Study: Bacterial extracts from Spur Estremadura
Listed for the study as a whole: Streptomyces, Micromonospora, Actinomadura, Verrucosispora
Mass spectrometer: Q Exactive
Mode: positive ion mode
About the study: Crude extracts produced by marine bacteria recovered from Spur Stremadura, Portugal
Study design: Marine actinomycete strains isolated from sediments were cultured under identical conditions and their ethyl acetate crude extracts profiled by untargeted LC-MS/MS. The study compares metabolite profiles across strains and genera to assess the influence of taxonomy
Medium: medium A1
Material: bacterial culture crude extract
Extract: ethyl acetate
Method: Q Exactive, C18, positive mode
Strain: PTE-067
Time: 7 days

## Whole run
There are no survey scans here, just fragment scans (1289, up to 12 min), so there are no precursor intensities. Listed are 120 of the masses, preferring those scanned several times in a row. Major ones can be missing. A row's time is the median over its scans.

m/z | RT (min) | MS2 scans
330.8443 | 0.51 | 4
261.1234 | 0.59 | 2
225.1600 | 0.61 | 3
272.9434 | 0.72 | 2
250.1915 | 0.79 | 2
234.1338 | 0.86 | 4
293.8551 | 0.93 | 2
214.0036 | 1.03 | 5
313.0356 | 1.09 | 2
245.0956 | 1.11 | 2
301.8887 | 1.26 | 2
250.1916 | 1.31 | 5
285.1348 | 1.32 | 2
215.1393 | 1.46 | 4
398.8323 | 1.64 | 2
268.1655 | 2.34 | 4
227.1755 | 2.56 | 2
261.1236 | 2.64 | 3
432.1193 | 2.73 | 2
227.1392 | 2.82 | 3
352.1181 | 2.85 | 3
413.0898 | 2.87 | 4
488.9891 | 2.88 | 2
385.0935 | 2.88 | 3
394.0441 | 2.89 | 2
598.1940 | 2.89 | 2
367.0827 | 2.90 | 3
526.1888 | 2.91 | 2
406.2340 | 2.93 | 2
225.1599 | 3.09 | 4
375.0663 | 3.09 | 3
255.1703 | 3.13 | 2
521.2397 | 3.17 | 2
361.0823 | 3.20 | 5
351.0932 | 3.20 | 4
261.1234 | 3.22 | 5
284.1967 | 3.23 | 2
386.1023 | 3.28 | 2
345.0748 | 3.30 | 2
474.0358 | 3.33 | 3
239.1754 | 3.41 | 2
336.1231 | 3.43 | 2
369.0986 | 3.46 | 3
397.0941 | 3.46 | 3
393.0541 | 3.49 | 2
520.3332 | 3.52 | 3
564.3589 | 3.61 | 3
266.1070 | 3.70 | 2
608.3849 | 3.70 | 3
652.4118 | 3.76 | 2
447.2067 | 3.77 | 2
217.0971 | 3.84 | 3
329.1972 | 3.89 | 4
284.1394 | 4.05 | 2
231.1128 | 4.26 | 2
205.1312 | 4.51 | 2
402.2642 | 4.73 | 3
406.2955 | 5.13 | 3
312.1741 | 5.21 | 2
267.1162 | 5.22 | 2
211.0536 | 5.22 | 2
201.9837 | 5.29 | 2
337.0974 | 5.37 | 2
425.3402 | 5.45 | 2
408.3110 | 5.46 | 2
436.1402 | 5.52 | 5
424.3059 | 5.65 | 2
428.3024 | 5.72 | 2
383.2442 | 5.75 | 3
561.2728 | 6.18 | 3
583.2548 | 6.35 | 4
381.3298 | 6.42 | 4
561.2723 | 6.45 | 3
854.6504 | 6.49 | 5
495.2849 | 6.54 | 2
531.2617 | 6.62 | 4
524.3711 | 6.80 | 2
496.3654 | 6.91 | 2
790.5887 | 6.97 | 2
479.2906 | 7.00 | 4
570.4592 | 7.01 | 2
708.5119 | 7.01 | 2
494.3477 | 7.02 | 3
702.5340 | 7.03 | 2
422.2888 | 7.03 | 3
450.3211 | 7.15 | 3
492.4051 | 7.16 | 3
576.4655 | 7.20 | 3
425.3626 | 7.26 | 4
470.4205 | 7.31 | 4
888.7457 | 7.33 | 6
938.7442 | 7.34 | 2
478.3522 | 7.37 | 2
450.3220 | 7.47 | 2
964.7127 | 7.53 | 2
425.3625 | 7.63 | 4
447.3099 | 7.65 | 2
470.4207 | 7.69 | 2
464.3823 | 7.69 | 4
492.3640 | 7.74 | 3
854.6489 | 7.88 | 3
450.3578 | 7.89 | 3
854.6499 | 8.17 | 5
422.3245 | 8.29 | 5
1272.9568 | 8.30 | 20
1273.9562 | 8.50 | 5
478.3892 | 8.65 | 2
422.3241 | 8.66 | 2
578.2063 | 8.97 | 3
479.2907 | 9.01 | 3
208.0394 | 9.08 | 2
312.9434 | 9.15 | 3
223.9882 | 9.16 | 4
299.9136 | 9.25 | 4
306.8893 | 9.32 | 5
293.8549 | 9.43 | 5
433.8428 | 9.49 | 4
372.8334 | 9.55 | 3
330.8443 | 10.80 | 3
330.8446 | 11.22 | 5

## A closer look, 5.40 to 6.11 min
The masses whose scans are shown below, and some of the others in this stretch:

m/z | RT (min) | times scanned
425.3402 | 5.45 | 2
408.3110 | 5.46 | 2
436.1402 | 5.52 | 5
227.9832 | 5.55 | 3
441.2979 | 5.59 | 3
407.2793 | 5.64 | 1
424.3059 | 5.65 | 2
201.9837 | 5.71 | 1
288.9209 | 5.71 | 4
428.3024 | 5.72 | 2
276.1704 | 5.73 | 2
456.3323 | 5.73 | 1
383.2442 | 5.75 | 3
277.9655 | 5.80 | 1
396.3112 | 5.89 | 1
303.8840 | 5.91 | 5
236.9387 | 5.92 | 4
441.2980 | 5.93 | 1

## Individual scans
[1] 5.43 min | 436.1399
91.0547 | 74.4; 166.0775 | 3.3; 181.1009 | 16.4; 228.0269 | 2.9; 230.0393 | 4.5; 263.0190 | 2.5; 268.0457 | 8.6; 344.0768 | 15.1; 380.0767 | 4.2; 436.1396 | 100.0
Tentative formulas, best first: C24H22NO7+ 0.79; C19H27NNaO7S+ 0.14. Assuming C24H22NO7+: fragment formulas: 380.0767 C20H14NO7+, 344.0768 C17H14NO7+, 268.0457 C11H10NO7+, 181.1009 C14H13+, 91.0547 C7H7+.

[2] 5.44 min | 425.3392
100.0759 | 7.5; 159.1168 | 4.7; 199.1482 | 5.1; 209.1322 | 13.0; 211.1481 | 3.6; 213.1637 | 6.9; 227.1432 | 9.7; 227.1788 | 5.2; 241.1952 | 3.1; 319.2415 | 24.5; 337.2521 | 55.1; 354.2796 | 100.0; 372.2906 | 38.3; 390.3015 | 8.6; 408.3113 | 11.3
[M+NH4]+ of C24H41NO4; best candidate, uncertain: CC(CCC(N)=O)C1CCC2C3C(O)CC4CC(O)CCC4(C)C3CC(O)C12C. Confidence 0.57.
Peak assignments: m/z 100.0759 C5H10NO+; m/z 159.1168 C12H15+; m/z 199.1482 C15H19+; m/z 209.1322 C16H17+; m/z 213.1637 C16H21+; m/z 227.1432 C16H19O+; m/z 227.1788 C17H23+; m/z 354.2796 C24H36NO+; m/z 372.2906 C24H38NO2+ loss of 2 H2O + NH3; m/z 390.3015 C24H40NO3+ loss of H2O + NH3; m/z 408.3113 C24H42NO4+ loss of NH3
Chance of each structure for C24H41NO4 [M+NH4]+: 0.57 CC(CCC(N)=O)C1CCC2C3C(O)CC4CC(O)CCC4(C)C3CC(O)C12C; 0.43 other

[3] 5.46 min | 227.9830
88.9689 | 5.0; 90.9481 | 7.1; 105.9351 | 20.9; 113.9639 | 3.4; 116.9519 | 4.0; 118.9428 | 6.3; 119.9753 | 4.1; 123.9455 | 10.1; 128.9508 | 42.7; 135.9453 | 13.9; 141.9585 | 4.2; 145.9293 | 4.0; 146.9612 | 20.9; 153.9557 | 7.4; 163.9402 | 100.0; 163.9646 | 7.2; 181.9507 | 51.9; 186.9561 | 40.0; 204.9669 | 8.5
Likely inorganic or metal-containing ion. Confidence 0.80.

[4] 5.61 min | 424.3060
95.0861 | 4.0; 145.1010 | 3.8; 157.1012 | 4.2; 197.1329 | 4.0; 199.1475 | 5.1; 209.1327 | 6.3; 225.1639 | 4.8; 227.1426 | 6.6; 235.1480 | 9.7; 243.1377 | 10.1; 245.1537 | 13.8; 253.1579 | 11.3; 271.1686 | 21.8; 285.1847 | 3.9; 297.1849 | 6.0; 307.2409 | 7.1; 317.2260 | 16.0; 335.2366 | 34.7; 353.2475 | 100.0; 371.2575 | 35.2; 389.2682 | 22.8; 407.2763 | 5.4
[M+NH4]+ of C24H38O5; best candidate, uncertain: 7-Ketodeoxycholic acid, CC(CCC(=O)O)C1CCC2C3C(=O)CC4CC(O)CCC4(C)C3CC(O)C12C. Confidence 0.65. Likely class: Steroids and steroid derivatives.
Peak assignments: m/z 157.1012 C12H13+; m/z 197.1329 C15H17+; m/z 199.1475 C15H19+; m/z 209.1327 C16H17+; m/z 225.1639 C17H21+; m/z 227.1426 C16H19O+; m/z 335.2366 C24H31O+; m/z 353.2475 C24H33O2+; m/z 371.2575 C24H35O3+ loss of 2 H2O + NH3; m/z 389.2682 C24H37O4+ loss of H2O + NH3
Chance of each structure for C24H38O5 [M+NH4]+: 0.65 7-Ketodeoxycholic acid, CC(CCC(=O)O)C1CCC2C3C(=O)CC4CC(O)CCC4(C)C3CC(O)C12C; 0.35 other

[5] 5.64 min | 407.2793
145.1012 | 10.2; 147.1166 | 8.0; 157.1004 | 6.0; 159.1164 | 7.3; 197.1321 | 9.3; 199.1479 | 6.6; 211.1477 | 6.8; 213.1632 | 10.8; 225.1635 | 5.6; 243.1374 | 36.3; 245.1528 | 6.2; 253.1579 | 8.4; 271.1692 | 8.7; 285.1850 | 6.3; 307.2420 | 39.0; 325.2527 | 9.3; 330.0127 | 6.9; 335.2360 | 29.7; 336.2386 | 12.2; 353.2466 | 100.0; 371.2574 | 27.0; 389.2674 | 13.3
Elutes with scan 4, and together they fit one molecule, C24H38O5, as [M+NH4]+ there and [M+H]+ here. Going by this scan only: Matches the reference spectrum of 3-alpha-7-beta-12-keto. Formula C24H38O5, ion [M+H]+, structure CC(CCC(=O)O)C1CCC2C3C(O)CC4CC(O)CCC4(C)C3CC(=O)C12C. Isomers are not excluded. Class: Steroids and steroid derivatives.
Peak assignments: m/z 145.1012 C11H13+; m/z 147.1166 C11H15+; m/z 157.1004 C12H13+; m/z 159.1164 C12H15+; m/z 197.1321 C15H17+; m/z 199.1479 C15H19+; m/z 211.1477 C16H19+; m/z 213.1632 C16H21+; m/z 307.2420 C23H31+; m/z 325.2527 C23H33O+; m/z 335.2360 C24H31O+; m/z 353.2466 C24H33O2+ loss of 3 H2O; m/z 371.2574 C24H35O3+ loss of 2 H2O; m/z 389.2674 C24H37O4+ loss of H2O

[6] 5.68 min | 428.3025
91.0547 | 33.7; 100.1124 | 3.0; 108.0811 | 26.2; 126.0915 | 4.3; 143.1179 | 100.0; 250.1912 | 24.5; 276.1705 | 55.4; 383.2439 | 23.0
Tentative formulas, best first: C24H38N5O2+ 0.74. If right, neutral C24H37N5O2, [M+H]+. Assuming C24H38N5O2+: peaks explained: 383.2439 C22H31N4O2+, 276.1705 C15H22N3O2+, 250.1912 C14H24N3O+, 143.1179 C7H15N2O+, 126.0915 C7H12NO+, 108.0811 C7H10N+, 91.0547 C7H7+. Mass differences fit C2H7N to 383.2439.

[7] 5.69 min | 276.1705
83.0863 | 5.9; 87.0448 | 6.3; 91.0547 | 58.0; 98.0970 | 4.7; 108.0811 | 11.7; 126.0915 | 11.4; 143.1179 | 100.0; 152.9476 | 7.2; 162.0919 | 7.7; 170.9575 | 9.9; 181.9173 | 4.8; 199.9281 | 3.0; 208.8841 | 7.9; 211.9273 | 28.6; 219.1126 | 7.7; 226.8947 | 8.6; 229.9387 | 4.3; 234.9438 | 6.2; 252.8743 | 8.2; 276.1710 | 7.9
Tentative formulas, best first: C15H22N3O2+ 0.39. Low-mass fragments fit 143.1179 C7H15N2O+, 126.0915 C7H12NO+, 108.0811 C7H10N+, 91.0547 C7H7+, 87.0448 C4H7O2+, 83.0863 C6H11+.

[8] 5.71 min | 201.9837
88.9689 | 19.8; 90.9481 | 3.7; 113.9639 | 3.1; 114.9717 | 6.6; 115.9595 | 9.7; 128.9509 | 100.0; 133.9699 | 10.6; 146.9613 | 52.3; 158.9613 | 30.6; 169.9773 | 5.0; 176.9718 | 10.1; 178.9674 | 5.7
Likely inorganic or metal-containing ion. Confidence 0.80.

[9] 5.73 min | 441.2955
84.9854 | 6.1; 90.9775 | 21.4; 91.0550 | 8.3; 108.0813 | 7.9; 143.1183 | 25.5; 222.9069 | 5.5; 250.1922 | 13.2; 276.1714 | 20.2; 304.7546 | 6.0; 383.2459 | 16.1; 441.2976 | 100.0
Low-mass fragments fit 143.1183 C7H15N2O+, 108.0813 C7H10N+.

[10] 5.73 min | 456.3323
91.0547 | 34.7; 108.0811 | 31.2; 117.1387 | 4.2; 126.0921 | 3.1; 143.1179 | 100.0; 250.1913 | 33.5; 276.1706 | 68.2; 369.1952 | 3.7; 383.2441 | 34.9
Best ion formula, uncertain: C25H46NO6+. Another ion of the same compound would help confirm this. Some main peaks are unassigned, so the spectrum may be mixed.

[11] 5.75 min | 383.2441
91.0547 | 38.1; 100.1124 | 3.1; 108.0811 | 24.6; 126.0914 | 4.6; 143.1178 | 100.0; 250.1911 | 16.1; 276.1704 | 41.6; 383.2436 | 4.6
The ion is C22H31N4O2+. Confidence 1.00. Likely class: Benzene and substituted derivatives.
Peak assignments: m/z 91.0547 C7H7+; m/z 108.0811 C7H10N+; m/z 126.0914 C7H12NO+; m/z 143.1178 C7H15N2O+; m/z 250.1911 C14H24N3O+; m/z 276.1704 C15H22N3O2+; m/z 383.2436 C22H31N4O2+ (precursor)

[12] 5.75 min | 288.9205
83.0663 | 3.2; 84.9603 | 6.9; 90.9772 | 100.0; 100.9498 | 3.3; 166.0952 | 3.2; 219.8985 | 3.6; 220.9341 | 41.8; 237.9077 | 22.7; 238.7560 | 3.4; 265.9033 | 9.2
Likely inorganic or metal-containing ion. Confidence 0.80.

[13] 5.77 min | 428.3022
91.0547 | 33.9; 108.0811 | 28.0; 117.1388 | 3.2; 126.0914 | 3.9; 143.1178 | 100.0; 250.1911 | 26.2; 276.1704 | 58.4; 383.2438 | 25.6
Tentative formulas, best first: C24H38N5O2+ 0.74. If right, neutral C24H37N5O2, [M+H]+. Assuming C24H38N5O2+: fragment formulas: 383.2438 C22H31N4O2+, 276.1704 C15H22N3O2+, 250.1911 C14H24N3O+, 143.1178 C7H15N2O+, 108.0811 C7H10N+, 91.0547 C7H7+. Mass differences fit C2H7N to 383.2438.

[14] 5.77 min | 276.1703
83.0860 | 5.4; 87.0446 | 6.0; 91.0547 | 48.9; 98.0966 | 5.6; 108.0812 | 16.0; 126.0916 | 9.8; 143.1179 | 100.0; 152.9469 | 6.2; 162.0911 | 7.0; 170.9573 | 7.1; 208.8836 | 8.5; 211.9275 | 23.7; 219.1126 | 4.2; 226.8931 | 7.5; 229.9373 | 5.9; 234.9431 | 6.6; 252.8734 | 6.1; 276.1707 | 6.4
Tentative formulas, best first: C15H22N3O2+ 0.46. Low-mass fragments fit 143.1179 C7H15N2O+, 126.0916 C7H12NO+, 108.0812 C7H10N+, 98.0966 C6H12N+, 91.0547 C7H7+, 87.0446 C4H7O2+, 83.0860 C6H11+.

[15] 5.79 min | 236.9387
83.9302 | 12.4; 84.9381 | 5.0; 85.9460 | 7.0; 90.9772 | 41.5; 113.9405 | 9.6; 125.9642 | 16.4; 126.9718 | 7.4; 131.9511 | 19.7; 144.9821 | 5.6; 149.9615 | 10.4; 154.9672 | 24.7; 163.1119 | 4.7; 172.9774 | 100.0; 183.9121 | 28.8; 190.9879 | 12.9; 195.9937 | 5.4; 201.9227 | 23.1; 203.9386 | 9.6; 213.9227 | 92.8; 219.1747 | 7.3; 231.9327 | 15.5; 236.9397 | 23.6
Likely inorganic or metal-containing ion. Confidence 0.80.

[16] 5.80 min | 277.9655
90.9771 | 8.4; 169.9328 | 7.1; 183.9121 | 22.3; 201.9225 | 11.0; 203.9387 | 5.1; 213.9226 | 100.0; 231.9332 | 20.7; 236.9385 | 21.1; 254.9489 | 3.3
Likely inorganic or metal-containing ion. Confidence 0.80.

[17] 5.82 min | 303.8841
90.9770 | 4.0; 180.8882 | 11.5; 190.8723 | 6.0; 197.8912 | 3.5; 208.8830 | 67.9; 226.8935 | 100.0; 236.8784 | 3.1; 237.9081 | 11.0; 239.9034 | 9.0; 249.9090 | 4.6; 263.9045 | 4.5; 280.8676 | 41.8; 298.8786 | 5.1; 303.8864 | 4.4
Likely inorganic or metal-containing ion. Confidence 0.80.

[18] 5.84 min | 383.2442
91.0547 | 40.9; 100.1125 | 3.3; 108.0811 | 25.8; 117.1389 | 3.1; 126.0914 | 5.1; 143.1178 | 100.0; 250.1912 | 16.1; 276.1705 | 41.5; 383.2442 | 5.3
Likely 1-benzyl-3-[6-(benzylcarbamoylamino)hexyl]urea, O=C(NCCCCCCNC(=O)NCc1ccccc1)NCc1ccccc1 (C22H30N4O2, [M+H]+). Confidence 0.74. Likely class: Benzene and substituted derivatives.
Peak assignments: m/z 91.0547 C7H7+ benzyl/tropylium; m/z 108.0811 C7H10N+; m/z 126.0914 C7H12NO+; m/z 143.1178 C7H15N2O+; m/z 250.1912 C14H24N3O+; m/z 276.1705 C15H22N3O2+; m/z 383.2442 C22H31N4O2+ (precursor)
Chance of each structure for C22H30N4O2 [M+H]+: 0.74 1-benzyl-3-[6-(benzylcarbamoylamino)hexyl]urea, O=C(NCCCCCCNC(=O)NCc1ccccc1)NCc1ccccc1; 0.26 other

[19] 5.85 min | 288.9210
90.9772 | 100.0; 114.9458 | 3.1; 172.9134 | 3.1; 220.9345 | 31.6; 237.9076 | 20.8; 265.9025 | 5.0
Likely inorganic or metal-containing ion. Confidence 0.80.

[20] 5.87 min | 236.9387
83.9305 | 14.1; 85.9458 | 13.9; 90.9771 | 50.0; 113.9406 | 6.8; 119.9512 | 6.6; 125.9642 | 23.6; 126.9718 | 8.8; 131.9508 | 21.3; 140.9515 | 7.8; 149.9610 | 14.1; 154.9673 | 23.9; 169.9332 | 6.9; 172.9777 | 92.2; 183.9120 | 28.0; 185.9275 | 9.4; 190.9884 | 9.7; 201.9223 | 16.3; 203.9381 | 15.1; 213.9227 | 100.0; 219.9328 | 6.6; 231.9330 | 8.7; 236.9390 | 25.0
Likely inorganic or metal-containing ion. Confidence 0.80.

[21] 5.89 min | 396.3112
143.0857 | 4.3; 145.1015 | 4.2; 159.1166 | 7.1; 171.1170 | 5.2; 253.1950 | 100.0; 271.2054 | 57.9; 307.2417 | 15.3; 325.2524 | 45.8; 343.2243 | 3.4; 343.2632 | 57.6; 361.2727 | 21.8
Ion C23H42NO4+, likely [M+NH4]+ of C23H38O4; structure open. Some main peaks are unassigned, so the spectrum may be mixed.

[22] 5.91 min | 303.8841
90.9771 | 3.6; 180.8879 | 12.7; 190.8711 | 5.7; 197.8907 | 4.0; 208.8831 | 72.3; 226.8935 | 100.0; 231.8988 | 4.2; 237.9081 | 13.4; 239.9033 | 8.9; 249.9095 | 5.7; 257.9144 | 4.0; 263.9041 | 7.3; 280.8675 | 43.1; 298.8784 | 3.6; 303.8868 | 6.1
Likely inorganic or metal-containing ion. Confidence 0.80.

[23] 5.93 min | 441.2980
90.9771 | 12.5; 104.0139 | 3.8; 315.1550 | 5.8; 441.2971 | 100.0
Best ion formula, uncertain: C26H42NaO4+.

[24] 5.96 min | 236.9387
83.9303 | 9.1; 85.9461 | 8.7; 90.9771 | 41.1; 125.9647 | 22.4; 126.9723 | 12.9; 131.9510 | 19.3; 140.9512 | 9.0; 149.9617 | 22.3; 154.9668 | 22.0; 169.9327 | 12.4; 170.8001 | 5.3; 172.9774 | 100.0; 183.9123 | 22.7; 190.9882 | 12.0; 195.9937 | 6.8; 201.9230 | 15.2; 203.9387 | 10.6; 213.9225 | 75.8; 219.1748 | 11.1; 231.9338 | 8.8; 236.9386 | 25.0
Likely inorganic or metal-containing ion. Confidence 0.80.

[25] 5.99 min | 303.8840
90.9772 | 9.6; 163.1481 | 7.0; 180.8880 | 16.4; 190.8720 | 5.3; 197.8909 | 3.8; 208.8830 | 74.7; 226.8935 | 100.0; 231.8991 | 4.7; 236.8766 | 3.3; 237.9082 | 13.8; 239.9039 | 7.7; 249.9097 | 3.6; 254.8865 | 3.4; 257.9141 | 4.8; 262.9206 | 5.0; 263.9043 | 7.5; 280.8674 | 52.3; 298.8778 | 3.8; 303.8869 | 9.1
Likely inorganic or metal-containing ion. Confidence 0.80.

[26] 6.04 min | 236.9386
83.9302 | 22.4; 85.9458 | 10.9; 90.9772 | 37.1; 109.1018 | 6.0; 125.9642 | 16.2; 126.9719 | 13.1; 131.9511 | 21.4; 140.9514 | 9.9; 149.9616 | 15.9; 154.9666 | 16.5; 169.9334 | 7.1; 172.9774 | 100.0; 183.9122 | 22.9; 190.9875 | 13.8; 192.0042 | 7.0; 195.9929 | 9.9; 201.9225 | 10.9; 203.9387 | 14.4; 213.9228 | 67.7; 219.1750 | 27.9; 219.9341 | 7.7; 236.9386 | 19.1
Likely inorganic or metal-containing ion. Confidence 0.80.

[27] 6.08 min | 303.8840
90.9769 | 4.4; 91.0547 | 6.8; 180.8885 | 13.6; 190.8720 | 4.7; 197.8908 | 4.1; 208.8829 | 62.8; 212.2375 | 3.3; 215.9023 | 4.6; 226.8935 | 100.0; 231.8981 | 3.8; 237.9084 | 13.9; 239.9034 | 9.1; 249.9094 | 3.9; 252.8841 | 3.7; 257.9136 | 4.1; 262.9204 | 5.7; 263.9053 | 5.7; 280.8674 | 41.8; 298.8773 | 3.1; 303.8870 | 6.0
Likely inorganic or metal-containing ion. Confidence 0.80.

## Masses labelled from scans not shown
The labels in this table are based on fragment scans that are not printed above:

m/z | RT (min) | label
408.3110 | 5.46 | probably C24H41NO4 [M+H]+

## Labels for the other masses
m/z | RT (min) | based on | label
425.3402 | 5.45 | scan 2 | tentatively CC(CCC(N)=O)C1CCC2C3C(O)CC4CC(O)CCC4(C)C3CC(O)C12C, C24H41NO4 [M+NH4]+
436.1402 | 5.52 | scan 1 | unassigned
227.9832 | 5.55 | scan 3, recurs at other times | probably an inorganic or metal-containing ion (perhaps background, or a peak's tail)
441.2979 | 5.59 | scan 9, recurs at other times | unassigned (perhaps background, or a peak's tail)
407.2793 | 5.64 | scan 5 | putatively 3-alpha-7-beta-12-keto, C24H38O5 [M+H]+
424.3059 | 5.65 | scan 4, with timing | tentatively 7-Ketodeoxycholic acid, C24H38O5 [M+NH4]+, though it may just be [M+NH4]+ of the molecule that gives 407.2793 (putatively 3-alpha-7-beta-12-keto)
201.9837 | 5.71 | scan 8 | probably an inorganic or metal-containing ion
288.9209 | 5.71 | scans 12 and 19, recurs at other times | probably an inorganic or metal-containing ion (perhaps background, or a peak's tail)
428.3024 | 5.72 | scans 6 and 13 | unassigned
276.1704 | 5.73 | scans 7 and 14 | unassigned
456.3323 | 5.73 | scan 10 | tentatively C25H46NO6+ (the spectrum may be mixed)
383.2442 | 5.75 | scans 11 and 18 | likely 1-benzyl-3-[6-(benzylcarbamoylamino)hexyl]urea, C22H30N4O2 [M+H]+, usually a lab contaminant
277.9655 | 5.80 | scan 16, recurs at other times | probably an inorganic or metal-containing ion (perhaps background, or a peak's tail)
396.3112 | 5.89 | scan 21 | probably C23H38O4 [M+NH4]+ (the spectrum may be mixed)
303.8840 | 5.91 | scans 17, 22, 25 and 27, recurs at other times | probably an inorganic or metal-containing ion (perhaps background, or a peak's tail)
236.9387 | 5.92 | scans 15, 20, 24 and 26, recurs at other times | probably an inorganic or metal-containing ion (perhaps background, or a peak's tail)
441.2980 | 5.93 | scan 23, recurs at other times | tentatively C26H42NaO4+ (perhaps background, or a peak's tail)